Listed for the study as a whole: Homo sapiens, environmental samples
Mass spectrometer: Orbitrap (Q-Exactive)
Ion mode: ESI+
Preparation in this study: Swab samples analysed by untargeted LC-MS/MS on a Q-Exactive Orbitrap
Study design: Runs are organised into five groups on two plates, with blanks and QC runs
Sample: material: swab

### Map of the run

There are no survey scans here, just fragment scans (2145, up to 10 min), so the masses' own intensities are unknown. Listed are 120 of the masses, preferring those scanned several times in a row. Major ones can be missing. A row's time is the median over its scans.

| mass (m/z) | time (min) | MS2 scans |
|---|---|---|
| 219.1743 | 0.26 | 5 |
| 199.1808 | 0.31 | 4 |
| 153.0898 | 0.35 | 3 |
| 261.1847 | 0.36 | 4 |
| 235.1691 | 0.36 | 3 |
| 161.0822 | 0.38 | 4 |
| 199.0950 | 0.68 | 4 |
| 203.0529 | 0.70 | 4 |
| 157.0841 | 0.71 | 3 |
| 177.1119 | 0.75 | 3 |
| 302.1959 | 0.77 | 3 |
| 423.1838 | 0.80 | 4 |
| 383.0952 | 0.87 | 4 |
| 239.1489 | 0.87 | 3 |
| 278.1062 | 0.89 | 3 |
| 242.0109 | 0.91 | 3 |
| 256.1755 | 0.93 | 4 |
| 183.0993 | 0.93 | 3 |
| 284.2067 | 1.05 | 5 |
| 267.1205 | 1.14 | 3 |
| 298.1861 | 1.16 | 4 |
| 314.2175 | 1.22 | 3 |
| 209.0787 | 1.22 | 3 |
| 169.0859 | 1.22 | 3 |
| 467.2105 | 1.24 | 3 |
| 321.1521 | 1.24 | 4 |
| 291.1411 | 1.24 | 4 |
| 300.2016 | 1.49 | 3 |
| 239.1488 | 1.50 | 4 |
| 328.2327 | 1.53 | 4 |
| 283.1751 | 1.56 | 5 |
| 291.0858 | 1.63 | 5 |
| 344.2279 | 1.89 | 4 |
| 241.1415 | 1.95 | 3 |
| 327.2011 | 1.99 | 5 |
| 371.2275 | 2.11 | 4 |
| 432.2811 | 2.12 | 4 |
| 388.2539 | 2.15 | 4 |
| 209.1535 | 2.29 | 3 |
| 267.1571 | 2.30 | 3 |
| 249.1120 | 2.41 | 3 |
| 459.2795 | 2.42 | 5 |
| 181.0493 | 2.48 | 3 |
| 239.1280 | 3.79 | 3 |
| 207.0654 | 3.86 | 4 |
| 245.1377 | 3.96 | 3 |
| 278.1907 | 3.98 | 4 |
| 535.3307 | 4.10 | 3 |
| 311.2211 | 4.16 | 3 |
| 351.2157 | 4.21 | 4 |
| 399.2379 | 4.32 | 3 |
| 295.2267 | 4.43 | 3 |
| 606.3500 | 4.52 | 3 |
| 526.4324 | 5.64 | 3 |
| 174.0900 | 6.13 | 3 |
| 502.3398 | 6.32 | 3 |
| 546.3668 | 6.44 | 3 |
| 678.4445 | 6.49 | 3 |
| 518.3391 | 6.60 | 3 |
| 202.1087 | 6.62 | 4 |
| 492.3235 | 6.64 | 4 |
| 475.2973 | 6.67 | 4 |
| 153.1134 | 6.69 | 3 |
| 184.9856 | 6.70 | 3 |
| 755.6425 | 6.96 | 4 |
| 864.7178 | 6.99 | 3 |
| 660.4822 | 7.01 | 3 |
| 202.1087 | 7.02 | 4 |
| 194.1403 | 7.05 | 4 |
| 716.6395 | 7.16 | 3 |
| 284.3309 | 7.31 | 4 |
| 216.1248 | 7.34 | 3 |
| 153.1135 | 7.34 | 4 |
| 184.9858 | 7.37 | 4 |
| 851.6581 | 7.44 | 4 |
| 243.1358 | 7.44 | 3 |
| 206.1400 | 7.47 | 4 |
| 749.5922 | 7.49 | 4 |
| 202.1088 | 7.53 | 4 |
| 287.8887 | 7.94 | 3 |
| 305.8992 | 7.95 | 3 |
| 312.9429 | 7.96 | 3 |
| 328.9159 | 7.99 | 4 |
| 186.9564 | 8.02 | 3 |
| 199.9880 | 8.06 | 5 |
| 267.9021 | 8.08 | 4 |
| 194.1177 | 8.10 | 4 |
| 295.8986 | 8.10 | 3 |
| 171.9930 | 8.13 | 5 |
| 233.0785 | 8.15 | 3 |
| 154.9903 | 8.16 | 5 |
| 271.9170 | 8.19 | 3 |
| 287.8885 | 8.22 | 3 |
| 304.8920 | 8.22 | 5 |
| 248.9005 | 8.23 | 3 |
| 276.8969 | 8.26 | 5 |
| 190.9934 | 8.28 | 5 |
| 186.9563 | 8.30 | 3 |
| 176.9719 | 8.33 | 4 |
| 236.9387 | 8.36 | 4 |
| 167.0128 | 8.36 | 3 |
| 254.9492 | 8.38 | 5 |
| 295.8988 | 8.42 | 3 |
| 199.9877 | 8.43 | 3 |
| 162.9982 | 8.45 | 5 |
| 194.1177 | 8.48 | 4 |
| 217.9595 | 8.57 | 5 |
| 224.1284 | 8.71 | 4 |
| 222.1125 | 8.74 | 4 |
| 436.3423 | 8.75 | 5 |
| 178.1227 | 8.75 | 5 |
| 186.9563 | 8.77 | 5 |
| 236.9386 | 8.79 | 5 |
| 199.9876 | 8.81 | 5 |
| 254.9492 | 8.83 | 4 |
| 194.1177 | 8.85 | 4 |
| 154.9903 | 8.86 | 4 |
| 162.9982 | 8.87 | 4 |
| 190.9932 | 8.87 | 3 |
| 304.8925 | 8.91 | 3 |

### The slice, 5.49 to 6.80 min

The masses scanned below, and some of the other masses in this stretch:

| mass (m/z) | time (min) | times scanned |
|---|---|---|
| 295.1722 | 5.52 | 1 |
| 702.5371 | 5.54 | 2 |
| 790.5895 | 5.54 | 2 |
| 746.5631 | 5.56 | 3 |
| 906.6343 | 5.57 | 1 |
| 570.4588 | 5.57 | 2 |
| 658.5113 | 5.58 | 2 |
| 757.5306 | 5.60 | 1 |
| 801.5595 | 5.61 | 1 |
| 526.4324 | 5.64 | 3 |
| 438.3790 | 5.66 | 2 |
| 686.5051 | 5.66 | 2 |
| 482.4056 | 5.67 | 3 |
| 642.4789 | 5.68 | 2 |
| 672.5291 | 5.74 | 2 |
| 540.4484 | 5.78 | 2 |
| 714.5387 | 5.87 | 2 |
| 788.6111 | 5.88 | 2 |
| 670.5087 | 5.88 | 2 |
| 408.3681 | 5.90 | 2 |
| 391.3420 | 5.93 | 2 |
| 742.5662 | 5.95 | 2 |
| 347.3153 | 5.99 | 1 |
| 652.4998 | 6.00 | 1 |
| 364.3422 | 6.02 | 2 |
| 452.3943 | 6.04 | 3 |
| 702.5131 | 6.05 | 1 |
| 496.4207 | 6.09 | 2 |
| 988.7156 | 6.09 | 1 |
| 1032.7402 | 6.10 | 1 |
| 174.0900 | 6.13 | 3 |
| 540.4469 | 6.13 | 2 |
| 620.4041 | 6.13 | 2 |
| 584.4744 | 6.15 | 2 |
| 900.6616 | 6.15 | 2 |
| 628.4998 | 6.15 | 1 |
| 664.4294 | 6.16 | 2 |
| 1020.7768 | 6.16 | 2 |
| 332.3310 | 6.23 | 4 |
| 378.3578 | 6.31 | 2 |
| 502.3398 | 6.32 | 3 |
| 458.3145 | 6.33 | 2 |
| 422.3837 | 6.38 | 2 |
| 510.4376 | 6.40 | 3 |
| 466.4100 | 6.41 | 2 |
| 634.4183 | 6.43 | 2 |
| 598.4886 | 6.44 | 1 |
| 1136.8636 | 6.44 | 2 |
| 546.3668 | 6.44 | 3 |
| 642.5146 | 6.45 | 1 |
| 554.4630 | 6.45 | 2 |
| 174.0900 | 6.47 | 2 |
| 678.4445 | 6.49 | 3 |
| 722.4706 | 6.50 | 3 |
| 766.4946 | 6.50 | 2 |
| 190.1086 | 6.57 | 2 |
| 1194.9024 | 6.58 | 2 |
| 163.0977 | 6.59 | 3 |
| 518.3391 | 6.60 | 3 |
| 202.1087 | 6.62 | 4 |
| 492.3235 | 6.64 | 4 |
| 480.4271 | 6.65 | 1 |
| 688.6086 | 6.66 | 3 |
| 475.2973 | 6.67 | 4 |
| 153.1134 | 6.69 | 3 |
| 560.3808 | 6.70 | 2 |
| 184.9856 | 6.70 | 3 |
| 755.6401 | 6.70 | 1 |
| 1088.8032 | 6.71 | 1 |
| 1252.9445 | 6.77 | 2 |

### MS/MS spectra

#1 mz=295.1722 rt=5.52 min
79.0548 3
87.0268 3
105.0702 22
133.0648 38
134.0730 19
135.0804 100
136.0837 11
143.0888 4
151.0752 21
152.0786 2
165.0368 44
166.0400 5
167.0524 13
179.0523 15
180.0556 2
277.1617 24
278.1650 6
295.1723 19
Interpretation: Ion formula probably C17H27O2S+.
Fragment ions: 105.0702 C8H9+ | 133.0648 C9H9O+ | 134.0730 C9H10O+• | 135.0804 C9H11O+ | 143.0888 C8H15S+ | 151.0752 C9H11O2+ | 165.0368 C9H9OS+ | 167.0524 C9H11OS+ | 179.0523 C10H11OS+ | 277.1617 C17H25OS+ (H2O lost) | 295.1723 C17H27O2S+ precursor

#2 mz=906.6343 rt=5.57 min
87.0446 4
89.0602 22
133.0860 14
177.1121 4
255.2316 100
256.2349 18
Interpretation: [M+NH4]+ of C44H88O17; probably CCCCCCCCCCCCCC(=O)OCCOCCOCCOCCOCCOCCOCCOCCOCCOCCOCCOCCOCCOCCOCCO or a near isomer.
Fragment ions: 89.0602 C4H9O2+ | 255.2316 C16H31O2+

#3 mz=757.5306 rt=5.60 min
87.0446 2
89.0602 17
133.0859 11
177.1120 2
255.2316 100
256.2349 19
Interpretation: [M+H]+ of C38H76O14; probably CCCCCCCCCCCCCC(=O)OCCOCCOCCOCCOCCOCCOCCOCCOCCOCCOCCOCCO or a near isomer.
Fragment ions: 89.0602 C4H9O2+ | 255.2316 C16H31O2+

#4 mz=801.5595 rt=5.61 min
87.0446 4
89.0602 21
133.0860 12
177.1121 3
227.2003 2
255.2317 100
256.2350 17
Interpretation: [M+H]+ of C40H80O15; probably CCCCCCCCCCCCCC(=O)OCCOCCOCCOCCOCCOCCOCCOCCOCCOCCOCCOCCOCCO or a near isomer.
Fragment ions: 89.0602 C4H9O2+ | 255.2317 C16H31O2+

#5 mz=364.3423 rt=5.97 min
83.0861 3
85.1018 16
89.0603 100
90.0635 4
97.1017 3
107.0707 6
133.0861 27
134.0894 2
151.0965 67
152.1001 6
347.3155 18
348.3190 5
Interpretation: Tentatively 2-[2-(2-tetradecoxyethoxy)ethoxy]ethanol, CCCCCCCCCCCCCCOCCOCCOCCO or a related isomer (C20H42O4, [M+NH4]+).
Fragment ions: 85.1018 C6H13+ | 107.0707 C4H11O3+ | 151.0965 C6H15O4+ | 347.3155 C20H43O4+ (NH3 lost)

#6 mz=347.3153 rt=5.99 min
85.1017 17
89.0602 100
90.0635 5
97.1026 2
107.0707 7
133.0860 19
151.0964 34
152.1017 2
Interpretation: Comes out with scan 5, and the two masses fit one molecule, C20H42O4, as [M+NH4]+ there and [M+H]+ here. So this ion is probably C20H43O4+.
Fragment ions: 85.1017 C6H13+ | 107.0707 C4H11O3+ | 151.0964 C6H15O4+

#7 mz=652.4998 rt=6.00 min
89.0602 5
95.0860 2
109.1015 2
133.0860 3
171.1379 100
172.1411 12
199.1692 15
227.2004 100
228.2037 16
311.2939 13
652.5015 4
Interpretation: Tentatively CCCCCCCCCCCC(=O)OCCOCCOCCOCCOCCOCCOCCOC(=O)CCCCCCC or a related isomer (C34H66O10, [M+NH4]+). Likely class: Fatty Acyls.
Fragment ions: 171.1379 C10H19O2+ | 199.1692 C12H23O2+ | 227.2004 C14H27O2+ | 311.2939 C20H39O2+ | 652.5015 C34H70NO10+ precursor

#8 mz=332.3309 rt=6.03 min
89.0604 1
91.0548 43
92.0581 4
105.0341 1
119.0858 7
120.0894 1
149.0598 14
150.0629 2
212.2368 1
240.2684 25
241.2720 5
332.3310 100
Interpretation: The ion is C23H42N+. Likely class: Benzene and substituted derivatives.
Fragment ions: 91.0548 C7H7+ | 119.0858 C9H11+ | 240.2684 C16H34N+ (C7H8 lost) | 332.3310 C23H42N+ precursor

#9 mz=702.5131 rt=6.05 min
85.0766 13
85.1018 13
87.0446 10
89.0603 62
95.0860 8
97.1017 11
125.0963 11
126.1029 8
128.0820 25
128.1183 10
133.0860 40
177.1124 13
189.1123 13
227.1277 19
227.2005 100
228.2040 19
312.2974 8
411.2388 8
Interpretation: Ion formula probably C38H72NO10+. A better scan would help confirm this.
Fragment ions: 85.1018 C6H13+ | 87.0446 C4H7O2+ | 95.0860 C7H11+ | 97.1017 C7H13+ | 125.0963 C8H13O+ | 189.1123 C9H17O4+ | 227.1277 C12H19O4+ | 227.2005 C14H27O2+
Chance of each structure for C38H68O10 [M+NH4]+: 0.21 CCCCCCCCCc1ccc(OCCOCCOCCOCCOCCOCCOCCOCCOC(=O)CCCCCC)cc1 | 0.79 none of these

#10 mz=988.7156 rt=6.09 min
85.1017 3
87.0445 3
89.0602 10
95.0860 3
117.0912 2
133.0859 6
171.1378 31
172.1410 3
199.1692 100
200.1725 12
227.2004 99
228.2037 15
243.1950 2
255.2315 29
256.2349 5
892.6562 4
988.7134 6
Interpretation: Ion C50H102NO17+, likely [M+NH4]+ of C50H98O17; structure open.
Fragment ions: 89.0602 C4H9O2+ | 171.1378 C10H19O2+ | 199.1692 C12H23O2+ | 227.2004 C14H27O2+ | 255.2315 C16H31O2+ | 988.7134 C50H102NO17+ precursor
Chance of each structure for C50H98O17 [M+NH4]+: 0.16 CCCCCCCCCCCC(=O)OCCOCCOCCOCCOCCOCCOCCOCCOCCOCCOCCOCCOCCOCCOC(=O)CCCCCCCCC (in silico) | 0.84 none of these

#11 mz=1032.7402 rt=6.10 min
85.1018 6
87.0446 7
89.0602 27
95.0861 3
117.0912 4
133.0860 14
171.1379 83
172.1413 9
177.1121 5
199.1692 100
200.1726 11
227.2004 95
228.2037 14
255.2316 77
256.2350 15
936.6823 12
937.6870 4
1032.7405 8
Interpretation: Fragments with one fitting formula: 89.0602 C4H9O2+, 87.0446 C4H7O2+, 85.1018 C6H13+. Often a marker: 89.0602 (polyethylene glycol unit); isomers are possible.

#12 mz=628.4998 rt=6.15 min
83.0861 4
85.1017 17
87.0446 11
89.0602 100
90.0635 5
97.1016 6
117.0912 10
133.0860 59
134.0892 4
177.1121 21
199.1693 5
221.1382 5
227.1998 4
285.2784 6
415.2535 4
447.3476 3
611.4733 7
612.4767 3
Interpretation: The ion is C32H70NO10+.
Fragment ions: 83.0861 C6H11+ | 85.1017 C6H13+ | 87.0446 C4H7O2+ | 89.0602 C4H9O2+ | 97.1016 C7H13+ | 117.0912 C6H13O2+ | 199.1693 C12H23O2+ | 221.1382 C10H21O5+ | 285.2784 C18H37O2+ | 415.2535 C18H39O10+ | 611.4733 C32H67O10+ (NH3 lost)

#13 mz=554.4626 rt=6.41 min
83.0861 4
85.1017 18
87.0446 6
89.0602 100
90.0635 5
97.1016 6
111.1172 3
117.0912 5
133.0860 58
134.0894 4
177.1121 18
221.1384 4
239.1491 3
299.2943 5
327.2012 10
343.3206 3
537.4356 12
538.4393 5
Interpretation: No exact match. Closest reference: Polidocanol, CCCCCCCCCCCCOCCOCCOCCOCCOCCOCCOCCOCCOCCO ([M+NH4]+ 600.4681), shifted by -46.0055 (-CH2O2). Likely C29H60O8, observed as [M+NH4]+. The formula is firmer than the structure.
Fragment ions: 83.0861 C6H11+ | 85.1017 C6H13+ | 87.0446 C4H7O2+ | 97.1016 C7H13+ | 111.1172 C8H15+ | 117.0912 C6H13O2+ | 239.1491 C10H23O6+ | 327.2012 C14H31O8+ | 537.4356 C29H61O8+ (NH3 lost)

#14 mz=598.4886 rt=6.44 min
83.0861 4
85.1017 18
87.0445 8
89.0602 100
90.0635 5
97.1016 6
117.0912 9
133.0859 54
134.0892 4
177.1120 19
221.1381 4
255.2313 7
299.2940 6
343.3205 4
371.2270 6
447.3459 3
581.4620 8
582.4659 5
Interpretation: The ion is C31H68NO9+.
Fragment ions: 83.0861 C6H11+ | 85.1017 C6H13+ | 87.0445 C4H7O2+ | 97.1016 C7H13+ | 117.0912 C6H13O2+ | 255.2313 C16H31O2+ | 299.2940 C19H39O2+ | 371.2270 C16H35O9+ | 581.4620 C31H65O9+ (NH3 lost)

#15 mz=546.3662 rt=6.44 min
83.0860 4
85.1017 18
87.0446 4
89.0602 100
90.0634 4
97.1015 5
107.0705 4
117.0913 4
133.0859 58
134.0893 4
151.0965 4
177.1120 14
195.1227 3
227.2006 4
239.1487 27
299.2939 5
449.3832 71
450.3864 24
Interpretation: Ion C25H56NO9S+, likely [M+NH4]+ of C25H52O9S; structure open. Likely class: Organic sulfuric acids and derivatives.
Fragment ions: 85.1017 C6H13+ | 87.0446 C4H7O2+ | 89.0602 C4H9O2+ | 97.1015 C7H13+ | 151.0965 C6H15O4+ | 239.1487 C10H23O6+ | 299.2939 C19H39O2+ | 449.3832 C25H53O6+ (H3NO3S lost)
Chance of each structure for C25H52O9S [M+NH4]+: 0.47 CCCCCCCCCCCCCCCOCCOCCOCCOCCOCCOS(=O)(=O)O | 0.53 none of these

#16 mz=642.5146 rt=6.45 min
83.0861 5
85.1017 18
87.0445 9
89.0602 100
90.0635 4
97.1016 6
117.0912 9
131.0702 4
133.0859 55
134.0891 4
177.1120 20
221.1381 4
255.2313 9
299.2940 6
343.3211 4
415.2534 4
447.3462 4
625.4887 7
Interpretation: The ion is C33H72NO10+. Likely class: Organooxygen compounds.
Fragment ions: 83.0861 C6H11+ | 85.1017 C6H13+ | 87.0445 C4H7O2+ | 89.0602 C4H9O2+ | 97.1016 C7H13+ | 117.0912 C6H13O2+ | 255.2313 C16H31O2+ | 299.2940 C19H39O2+ | 625.4887 C33H69O10+ (NH3 lost)

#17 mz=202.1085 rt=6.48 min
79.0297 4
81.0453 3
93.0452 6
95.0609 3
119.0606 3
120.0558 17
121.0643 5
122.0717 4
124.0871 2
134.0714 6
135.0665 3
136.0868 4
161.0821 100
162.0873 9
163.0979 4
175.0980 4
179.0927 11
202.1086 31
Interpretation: The ion is C10H12N5+.
Fragment ions: 79.0297 C4H3N2+ | 93.0452 C5H5N2+ | 120.0558 C6H6N3+ (C4H6N2 lost) | 134.0714 C7H8N3+ (C3H4N2 lost) | 136.0868 C7H10N3+ (C3H2N2 lost) | 161.0821 C8H9N4+ (C2H3N lost) | 163.0979 C8H11N4+ (C2HN lost) | 175.0980 C9H11N4+ (HCN lost) | 202.1086 C10H12N5+ precursor

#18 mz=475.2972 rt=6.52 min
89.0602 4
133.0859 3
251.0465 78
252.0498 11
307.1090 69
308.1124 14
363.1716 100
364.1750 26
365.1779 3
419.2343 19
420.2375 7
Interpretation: Ion C28H44O4P+, likely [M+H]+ of C28H43O4P; structure open. Likely class: Organic phosphoric acids and derivatives.
Fragment ions: 251.0465 C12H12O4P+ | 307.1090 C16H20O4P+ | 363.1716 C20H28O4P+ | 419.2343 C24H36O4P+ (C4H8 lost)

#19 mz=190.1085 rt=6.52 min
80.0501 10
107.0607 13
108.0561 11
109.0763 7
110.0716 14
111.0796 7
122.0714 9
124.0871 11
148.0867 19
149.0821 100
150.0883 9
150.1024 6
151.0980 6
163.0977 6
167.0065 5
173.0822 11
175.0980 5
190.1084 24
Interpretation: The ion is C9H12N5+.
Fragment ions: 80.0501 C5H6N+ | 107.0607 C6H7N2+ (C3H5N3 lost) | 108.0561 C5H6N3+ (C4H6N2 lost) | 109.0763 C6H9N2+ (C3H3N3 lost) | 110.0716 C5H8N3+ (C4H4N2 lost) | 122.0714 C6H8N3+ (C3H4N2 lost) | 124.0871 C6H10N3+ (C3H2N2 lost) | 148.0867 C8H10N3+ (CH2N2 lost) | 149.0821 C7H9N4+ (C2H3N lost) | 150.1024 C8H12N3+ (CN2 lost) | 151.0980 C7H11N4+ (C2HN lost) | 163.0977 C8H11N4+ (HCN lost) | 173.0822 C9H9N4+ (NH3 lost) | 190.1084 C9H12N5+ precursor

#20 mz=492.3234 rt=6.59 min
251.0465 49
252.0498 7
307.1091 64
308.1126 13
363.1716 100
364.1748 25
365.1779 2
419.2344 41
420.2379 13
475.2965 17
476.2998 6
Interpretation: Comes out with scan 18, and the two masses fit one molecule, C28H43O4P, as [M+H]+ there and [M+NH4]+ here. Tentatively bis(2,4-ditert-butylphenyl) hydrogen phosphate, CC(C)(C)c1ccc(OP(=O)(O)Oc2ccc(C(C)(C)C)cc2C(C)(C)C)c(C(C)(C)C)c1 (C28H43O4P, [M+NH4]+).
Fragment ions: 251.0465 C12H12O4P+ | 307.1091 C16H20O4P+ | 363.1716 C20H28O4P+ | 419.2344 C24H36O4P+ (C4H11N lost) | 475.2965 C28H44O4P+ (NH3 lost)
Chance of each structure for C28H43O4P [M+NH4]+: 0.64 bis(2,4-ditert-butylphenyl) hydrogen phosphate, CC(C)(C)c1ccc(OP(=O)(O)Oc2ccc(C(C)(C)C)cc2C(C)(C)C)c(C(C)(C)C)c1 | 0.04 bis(2,6-ditert-butylphenyl) hydrogen phosphate, CC(C)(C)c1cccc(C(C)(C)C)c1OP(=O)(O)Oc1c(C(C)(C)C)cccc1C(C)(C)C | 0.03 bis(3,5-ditert-butylphenyl) hydrogen phosphate, CC(C)(C)c1cc(OP(=O)(O)Oc2cc(C(C)(C)C)cc(C(C)(C)C)c2)cc(C(C)(C)C)c1 | 0.29 none of these

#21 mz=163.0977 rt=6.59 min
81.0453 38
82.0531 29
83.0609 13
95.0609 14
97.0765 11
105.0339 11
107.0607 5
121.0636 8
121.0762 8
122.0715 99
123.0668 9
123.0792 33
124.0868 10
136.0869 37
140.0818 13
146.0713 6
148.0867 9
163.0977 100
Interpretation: The ion is C8H11N4+.
Fragment ions: 81.0453 C4H5N2+ (C4H6N2 lost) | 83.0609 C4H7N2+ (C4H4N2 lost) | 95.0609 C5H7N2+ (C3H4N2 lost) | 97.0765 C5H9N2+ (C3H2N2 lost) | 107.0607 C6H7N2+ (C2H4N2 lost) | 121.0762 C7H9N2+ (CH2N2 lost) | 122.0715 C6H8N3+ (C2H3N lost) | 123.0668 C5H7N4+ (C3H4 lost) | 123.0792 C6H9N3+• | 124.0868 C6H10N3+ (C2HN lost) | 136.0869 C7H10N3+ (HCN lost) | 146.0713 C8H8N3+ (NH3 lost) | 163.0977 C8H11N4+ precursor

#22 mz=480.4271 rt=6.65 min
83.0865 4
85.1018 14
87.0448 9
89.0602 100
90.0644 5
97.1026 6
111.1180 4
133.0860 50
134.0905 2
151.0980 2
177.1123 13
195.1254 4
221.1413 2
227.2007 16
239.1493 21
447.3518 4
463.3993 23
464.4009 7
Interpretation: Ion C26H58NO6+, likely [M+NH4]+ of C26H54O6; structure open.
Fragment ions: 85.1018 C6H13+ | 87.0448 C4H7O2+ | 227.2007 C14H27O2+ | 239.1493 C10H23O6+ | 463.3993 C26H55O6+ (NH3 lost)
Chance of each structure for C26H54O6 [M+NH4]+: 0.48 2-[2-[2-[2-(2-hexadecoxyethoxy)ethoxy]ethoxy]ethoxy]ethanol, CCCCCCCCCCCCCCCCOCCOCCOCCOCCOCCO | 0.52 none of these

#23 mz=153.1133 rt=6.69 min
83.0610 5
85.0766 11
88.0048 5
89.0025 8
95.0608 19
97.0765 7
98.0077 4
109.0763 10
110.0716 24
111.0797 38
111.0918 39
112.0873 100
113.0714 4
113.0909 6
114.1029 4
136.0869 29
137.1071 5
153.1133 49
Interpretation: The ion is C7H13N4+.
Fragment ions: 83.0610 C4H7N2+ (C3H6N2 lost) | 85.0766 C4H9N2+ (C3H4N2 lost) | 95.0608 C5H7N2+ (C2H6N2 lost) | 97.0765 C5H9N2+ (C2H4N2 lost) | 109.0763 C6H9N2+ (CH4N2 lost) | 110.0716 C5H8N3+ (C2H5N lost) | 111.0918 C6H11N2+ (CH2N2 lost) | 112.0873 C5H10N3+ (C2H3N lost) | 114.1029 C5H12N3+ (C2HN lost) | 136.0869 C7H10N3+ (NH3 lost) | 153.1133 C7H13N4+ precursor

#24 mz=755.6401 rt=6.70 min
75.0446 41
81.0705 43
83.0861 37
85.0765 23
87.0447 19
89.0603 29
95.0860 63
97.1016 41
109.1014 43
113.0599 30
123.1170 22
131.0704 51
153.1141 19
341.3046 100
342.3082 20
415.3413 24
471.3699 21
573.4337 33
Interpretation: Fragments with one fitting formula: 123.1170 C9H15+, 109.1014 C8H13+, 97.1016 C7H13+, 95.0860 C7H11+, 89.0603 C4H9O2+, 87.0447 C4H7O2+, 85.0765 C4H9N2+, 83.0861 C6H11+, 81.0705 C6H9+, 75.0446 C3H7O2+. Often a marker: 89.0603 (polyethylene glycol unit); isomers are possible.

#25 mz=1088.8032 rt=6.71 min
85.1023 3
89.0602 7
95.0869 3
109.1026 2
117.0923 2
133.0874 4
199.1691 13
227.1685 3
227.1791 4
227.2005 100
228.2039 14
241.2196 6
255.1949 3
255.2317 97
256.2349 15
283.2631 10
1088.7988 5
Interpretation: Ion formula probably C56H114NO18+.
Fragment ions: 89.0602 C4H9O2+ | 199.1691 C12H23O2+ | 227.1791 C17H23+ | 227.2005 C14H27O2+ | 255.2317 C16H31O2+ | 283.2631 C18H35O2+ | 1088.7988 C56H114NO18+ precursor
Chance of each structure for C56H110O18 [M+NH4]+: 0.18 CCCCCCCCCCCCCC(=O)OCCOCCOCCOCCOCCOCCOCCOCCOCCOCCOCCOCCOCCOCCOCCOC(=O)CCCCCCCCCCC (in silico) | 0.82 none of these

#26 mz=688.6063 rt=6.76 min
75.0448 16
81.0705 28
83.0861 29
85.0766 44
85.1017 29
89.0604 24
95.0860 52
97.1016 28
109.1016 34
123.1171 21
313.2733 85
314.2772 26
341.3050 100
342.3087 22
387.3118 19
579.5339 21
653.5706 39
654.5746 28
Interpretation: Ion C40H82NO7+, likely [M+NH4]+ of C40H78O7; structure open. Likely class: Glycerolipids.
Fragment ions: 75.0448 C3H7O2+ | 81.0705 C6H9+ | 83.0861 C6H11+ | 85.1017 C6H13+ | 95.0860 C7H11+ | 97.1016 C7H13+ | 109.1016 C8H13+ | 123.1171 C9H15+ | 313.2733 C19H37O3+ | 341.3050 C21H41O3+ | 387.3118 C22H43O5+ | 579.5339 C37H71O4+ | 653.5706 C40H77O6+ (H2O + NH3 lost)
Chance of each structure for C40H78O7 [M+NH4]+: 0.06 CCCCCCCCCCCCCCCCCC(=O)OCC(O)COCC(O)COC(=O)CCCCCCCCCCCCCCC (in silico) | 0.06 CCCCCCCCCCCCCCCCCC(=O)OCC(COC(=O)CCCCCCCCCCCCCCC)OCC(O)CO | 0.05 CCCCCCCCCCCCCCCCCC(=O)OCC(CO)OC(CO)COC(=O)CCCCCCCCCCCCCCC | 0.03 CCCCCCCCCCCCCCCCCC(=O)OCC(COCC(O)CO)OC(=O)CCCCCCCCCCCCCCC (in silico) | 0.80 none of these

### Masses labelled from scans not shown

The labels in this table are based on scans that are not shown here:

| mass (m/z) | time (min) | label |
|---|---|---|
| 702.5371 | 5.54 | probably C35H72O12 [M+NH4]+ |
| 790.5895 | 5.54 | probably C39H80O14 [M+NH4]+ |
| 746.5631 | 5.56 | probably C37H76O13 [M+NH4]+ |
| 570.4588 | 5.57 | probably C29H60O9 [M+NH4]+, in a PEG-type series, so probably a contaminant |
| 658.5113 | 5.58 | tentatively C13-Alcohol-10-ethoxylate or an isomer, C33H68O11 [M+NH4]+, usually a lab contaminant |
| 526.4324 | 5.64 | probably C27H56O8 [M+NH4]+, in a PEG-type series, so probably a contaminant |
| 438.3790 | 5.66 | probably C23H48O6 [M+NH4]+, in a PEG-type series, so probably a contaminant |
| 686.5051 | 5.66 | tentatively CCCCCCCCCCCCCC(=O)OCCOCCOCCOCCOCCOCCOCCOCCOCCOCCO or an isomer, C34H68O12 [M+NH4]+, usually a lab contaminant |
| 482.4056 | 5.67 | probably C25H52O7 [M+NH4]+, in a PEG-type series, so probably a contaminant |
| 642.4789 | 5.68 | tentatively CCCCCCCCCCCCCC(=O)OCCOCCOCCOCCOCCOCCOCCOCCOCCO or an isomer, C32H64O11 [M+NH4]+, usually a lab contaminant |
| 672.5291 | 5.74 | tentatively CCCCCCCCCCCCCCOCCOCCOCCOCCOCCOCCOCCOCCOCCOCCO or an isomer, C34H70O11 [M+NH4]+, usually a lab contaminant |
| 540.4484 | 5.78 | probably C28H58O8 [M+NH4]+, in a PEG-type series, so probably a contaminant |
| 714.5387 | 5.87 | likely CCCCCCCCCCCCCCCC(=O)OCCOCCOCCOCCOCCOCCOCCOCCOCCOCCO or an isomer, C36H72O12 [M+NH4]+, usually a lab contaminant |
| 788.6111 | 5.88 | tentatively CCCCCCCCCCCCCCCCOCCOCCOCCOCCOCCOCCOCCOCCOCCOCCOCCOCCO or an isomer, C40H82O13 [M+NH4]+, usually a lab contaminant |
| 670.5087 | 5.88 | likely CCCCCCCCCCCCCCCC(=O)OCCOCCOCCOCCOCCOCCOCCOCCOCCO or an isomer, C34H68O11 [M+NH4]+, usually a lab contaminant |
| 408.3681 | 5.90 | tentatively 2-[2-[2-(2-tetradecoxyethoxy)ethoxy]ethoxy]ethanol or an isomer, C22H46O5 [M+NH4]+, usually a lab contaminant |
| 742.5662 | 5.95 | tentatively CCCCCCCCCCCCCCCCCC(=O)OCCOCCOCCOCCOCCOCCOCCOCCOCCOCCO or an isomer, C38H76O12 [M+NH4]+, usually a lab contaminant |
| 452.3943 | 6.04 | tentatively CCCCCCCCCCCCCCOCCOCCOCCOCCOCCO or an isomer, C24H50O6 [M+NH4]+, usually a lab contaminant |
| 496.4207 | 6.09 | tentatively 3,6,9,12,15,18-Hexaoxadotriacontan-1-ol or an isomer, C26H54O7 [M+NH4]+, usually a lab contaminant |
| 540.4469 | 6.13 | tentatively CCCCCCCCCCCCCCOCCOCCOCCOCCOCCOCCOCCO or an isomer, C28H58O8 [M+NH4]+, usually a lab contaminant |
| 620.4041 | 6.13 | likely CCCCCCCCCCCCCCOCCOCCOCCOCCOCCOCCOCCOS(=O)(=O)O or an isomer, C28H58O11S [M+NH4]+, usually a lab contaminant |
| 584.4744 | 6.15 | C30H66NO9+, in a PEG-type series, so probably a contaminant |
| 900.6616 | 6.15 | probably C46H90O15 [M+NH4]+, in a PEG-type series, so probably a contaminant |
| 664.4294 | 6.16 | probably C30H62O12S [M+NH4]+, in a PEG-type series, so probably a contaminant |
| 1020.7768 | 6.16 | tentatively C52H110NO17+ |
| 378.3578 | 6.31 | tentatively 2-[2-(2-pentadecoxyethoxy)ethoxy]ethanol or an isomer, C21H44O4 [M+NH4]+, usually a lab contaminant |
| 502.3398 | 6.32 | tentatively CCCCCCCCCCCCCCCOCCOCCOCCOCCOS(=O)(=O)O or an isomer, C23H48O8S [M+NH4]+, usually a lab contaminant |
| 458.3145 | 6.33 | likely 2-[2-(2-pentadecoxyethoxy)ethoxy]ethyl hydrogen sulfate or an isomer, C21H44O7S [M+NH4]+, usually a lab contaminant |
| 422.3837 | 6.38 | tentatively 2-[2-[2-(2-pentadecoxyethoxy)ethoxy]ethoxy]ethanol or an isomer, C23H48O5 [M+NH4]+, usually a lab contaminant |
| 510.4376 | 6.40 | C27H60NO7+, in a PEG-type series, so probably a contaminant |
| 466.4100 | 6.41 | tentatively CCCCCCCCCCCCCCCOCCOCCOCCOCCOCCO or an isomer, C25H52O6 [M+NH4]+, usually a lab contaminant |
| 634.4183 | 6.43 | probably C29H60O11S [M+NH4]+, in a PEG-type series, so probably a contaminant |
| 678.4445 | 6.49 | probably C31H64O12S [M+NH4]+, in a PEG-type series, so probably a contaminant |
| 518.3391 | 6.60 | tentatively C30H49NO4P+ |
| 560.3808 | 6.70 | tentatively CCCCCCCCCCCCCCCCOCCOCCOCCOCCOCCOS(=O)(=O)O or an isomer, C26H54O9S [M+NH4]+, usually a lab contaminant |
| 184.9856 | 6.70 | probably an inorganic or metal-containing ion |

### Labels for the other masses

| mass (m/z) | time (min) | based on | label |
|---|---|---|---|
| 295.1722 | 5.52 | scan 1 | tentatively C17H27O2S+ |
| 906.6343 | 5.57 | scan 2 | likely CCCCCCCCCCCCCC(=O)OCCOCCOCCOCCOCCOCCOCCOCCOCCOCCOCCOCCOCCOCCOCCO or an isomer, C44H88O17 [M+NH4]+, usually a lab contaminant |
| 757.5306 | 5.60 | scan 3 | likely CCCCCCCCCCCCCC(=O)OCCOCCOCCOCCOCCOCCOCCOCCOCCOCCOCCOCCO or an isomer, C38H76O14 [M+H]+, usually a lab contaminant |
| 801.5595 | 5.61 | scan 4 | likely CCCCCCCCCCCCCC(=O)OCCOCCOCCOCCOCCOCCOCCOCCOCCOCCOCCOCCOCCO or an isomer, C40H80O15 [M+H]+, usually a lab contaminant |
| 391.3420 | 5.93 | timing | probably [M+H]+ of the molecule that gives 408.3681 (C22H46O5), usually a lab contaminant |
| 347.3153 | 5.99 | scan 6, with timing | probably [M+H]+ of the molecule that gives 364.3422 (tentatively 2-[2-(2-tetradecoxyethoxy)ethoxy]ethanol or an isomer), usually a lab contaminant |
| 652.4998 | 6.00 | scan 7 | tentatively CCCCCCCCCCCC(=O)OCCOCCOCCOCCOCCOCCOCCOC(=O)CCCCCCC or an isomer, C34H66O10 [M+NH4]+, usually a lab contaminant |
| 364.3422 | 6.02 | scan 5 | tentatively 2-[2-(2-tetradecoxyethoxy)ethoxy]ethanol or an isomer, C20H42O4 [M+NH4]+, usually a lab contaminant |
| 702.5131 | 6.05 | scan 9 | tentatively C38H72NO10+ |
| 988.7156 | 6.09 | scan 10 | probably C50H98O17 [M+NH4]+, in a PEG-type series, so probably a contaminant |
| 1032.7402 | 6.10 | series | probably a PEG-type polymer or detergent, in a series 44.026 Da apart in neutral mass |
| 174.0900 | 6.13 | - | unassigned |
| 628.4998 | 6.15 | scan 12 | C32H70NO10+, in a PEG-type series, so probably a contaminant |
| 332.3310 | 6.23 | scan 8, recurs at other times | C23H42N+ (perhaps background, or a peak's tail) |
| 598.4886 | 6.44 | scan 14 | C31H68NO9+, in a PEG-type series, so probably a contaminant |
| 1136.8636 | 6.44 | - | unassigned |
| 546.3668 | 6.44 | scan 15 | probably C25H52O9S [M+NH4]+ |
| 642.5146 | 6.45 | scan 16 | C33H72NO10+, in a PEG-type series, so probably a contaminant |
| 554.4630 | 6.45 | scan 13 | probably C29H60O8 [M+NH4]+, in a PEG-type series, so probably a contaminant |
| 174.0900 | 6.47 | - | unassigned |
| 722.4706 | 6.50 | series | probably a PEG-type polymer or detergent, in a series 44.026 Da apart in neutral mass |
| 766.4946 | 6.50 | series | probably a PEG-type polymer or detergent, in a series 44.026 Da apart in neutral mass |
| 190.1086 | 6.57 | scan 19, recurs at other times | C9H12N5+ (perhaps background, or a peak's tail) |
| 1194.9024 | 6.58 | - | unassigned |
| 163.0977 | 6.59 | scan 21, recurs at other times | C8H11N4+ (perhaps background, or a peak's tail) |
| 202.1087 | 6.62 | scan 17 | C10H12N5+ |
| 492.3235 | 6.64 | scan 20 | tentatively bis(2,4-ditert-butylphenyl) hydrogen phosphate, C28H43O4P [M+NH4]+, usually a lab contaminant |
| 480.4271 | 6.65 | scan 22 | probably C26H54O6 [M+NH4]+ |
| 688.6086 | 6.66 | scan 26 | probably C40H78O7 [M+NH4]+ |
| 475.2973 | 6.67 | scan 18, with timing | probably [M+H]+ of the molecule that gives 492.3235 (C28H43O4P), usually a lab contaminant |
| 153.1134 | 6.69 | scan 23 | C7H13N4+ |
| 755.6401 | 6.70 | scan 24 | unassigned |
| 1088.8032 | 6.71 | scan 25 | tentatively C56H114NO18+ |
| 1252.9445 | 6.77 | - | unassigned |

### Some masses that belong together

- At 5.90 min, 2 masses probably come from one molecule, tentatively 2-[2-[2-(2-tetradecoxyethoxy)ethoxy]ethoxy]ethanol or an isomer (C22H46O5), usually a lab contaminant: 408.3681 [M+NH4]+ and 391.3420 [M+H]+.
- At 6.02 min, 2 masses probably come from one molecule, tentatively 2-[2-(2-tetradecoxyethoxy)ethoxy]ethanol or an isomer (C20H42O4), usually a lab contaminant: 364.3422 [M+NH4]+ and 347.3153 [M+H]+.
- At 6.64 min, 2 masses probably come from one molecule, tentatively bis(2,4-ditert-butylphenyl) hydrogen phosphate (C28H43O4P), usually a lab contaminant: 492.3235 [M+NH4]+ and 475.2973 [M+H]+.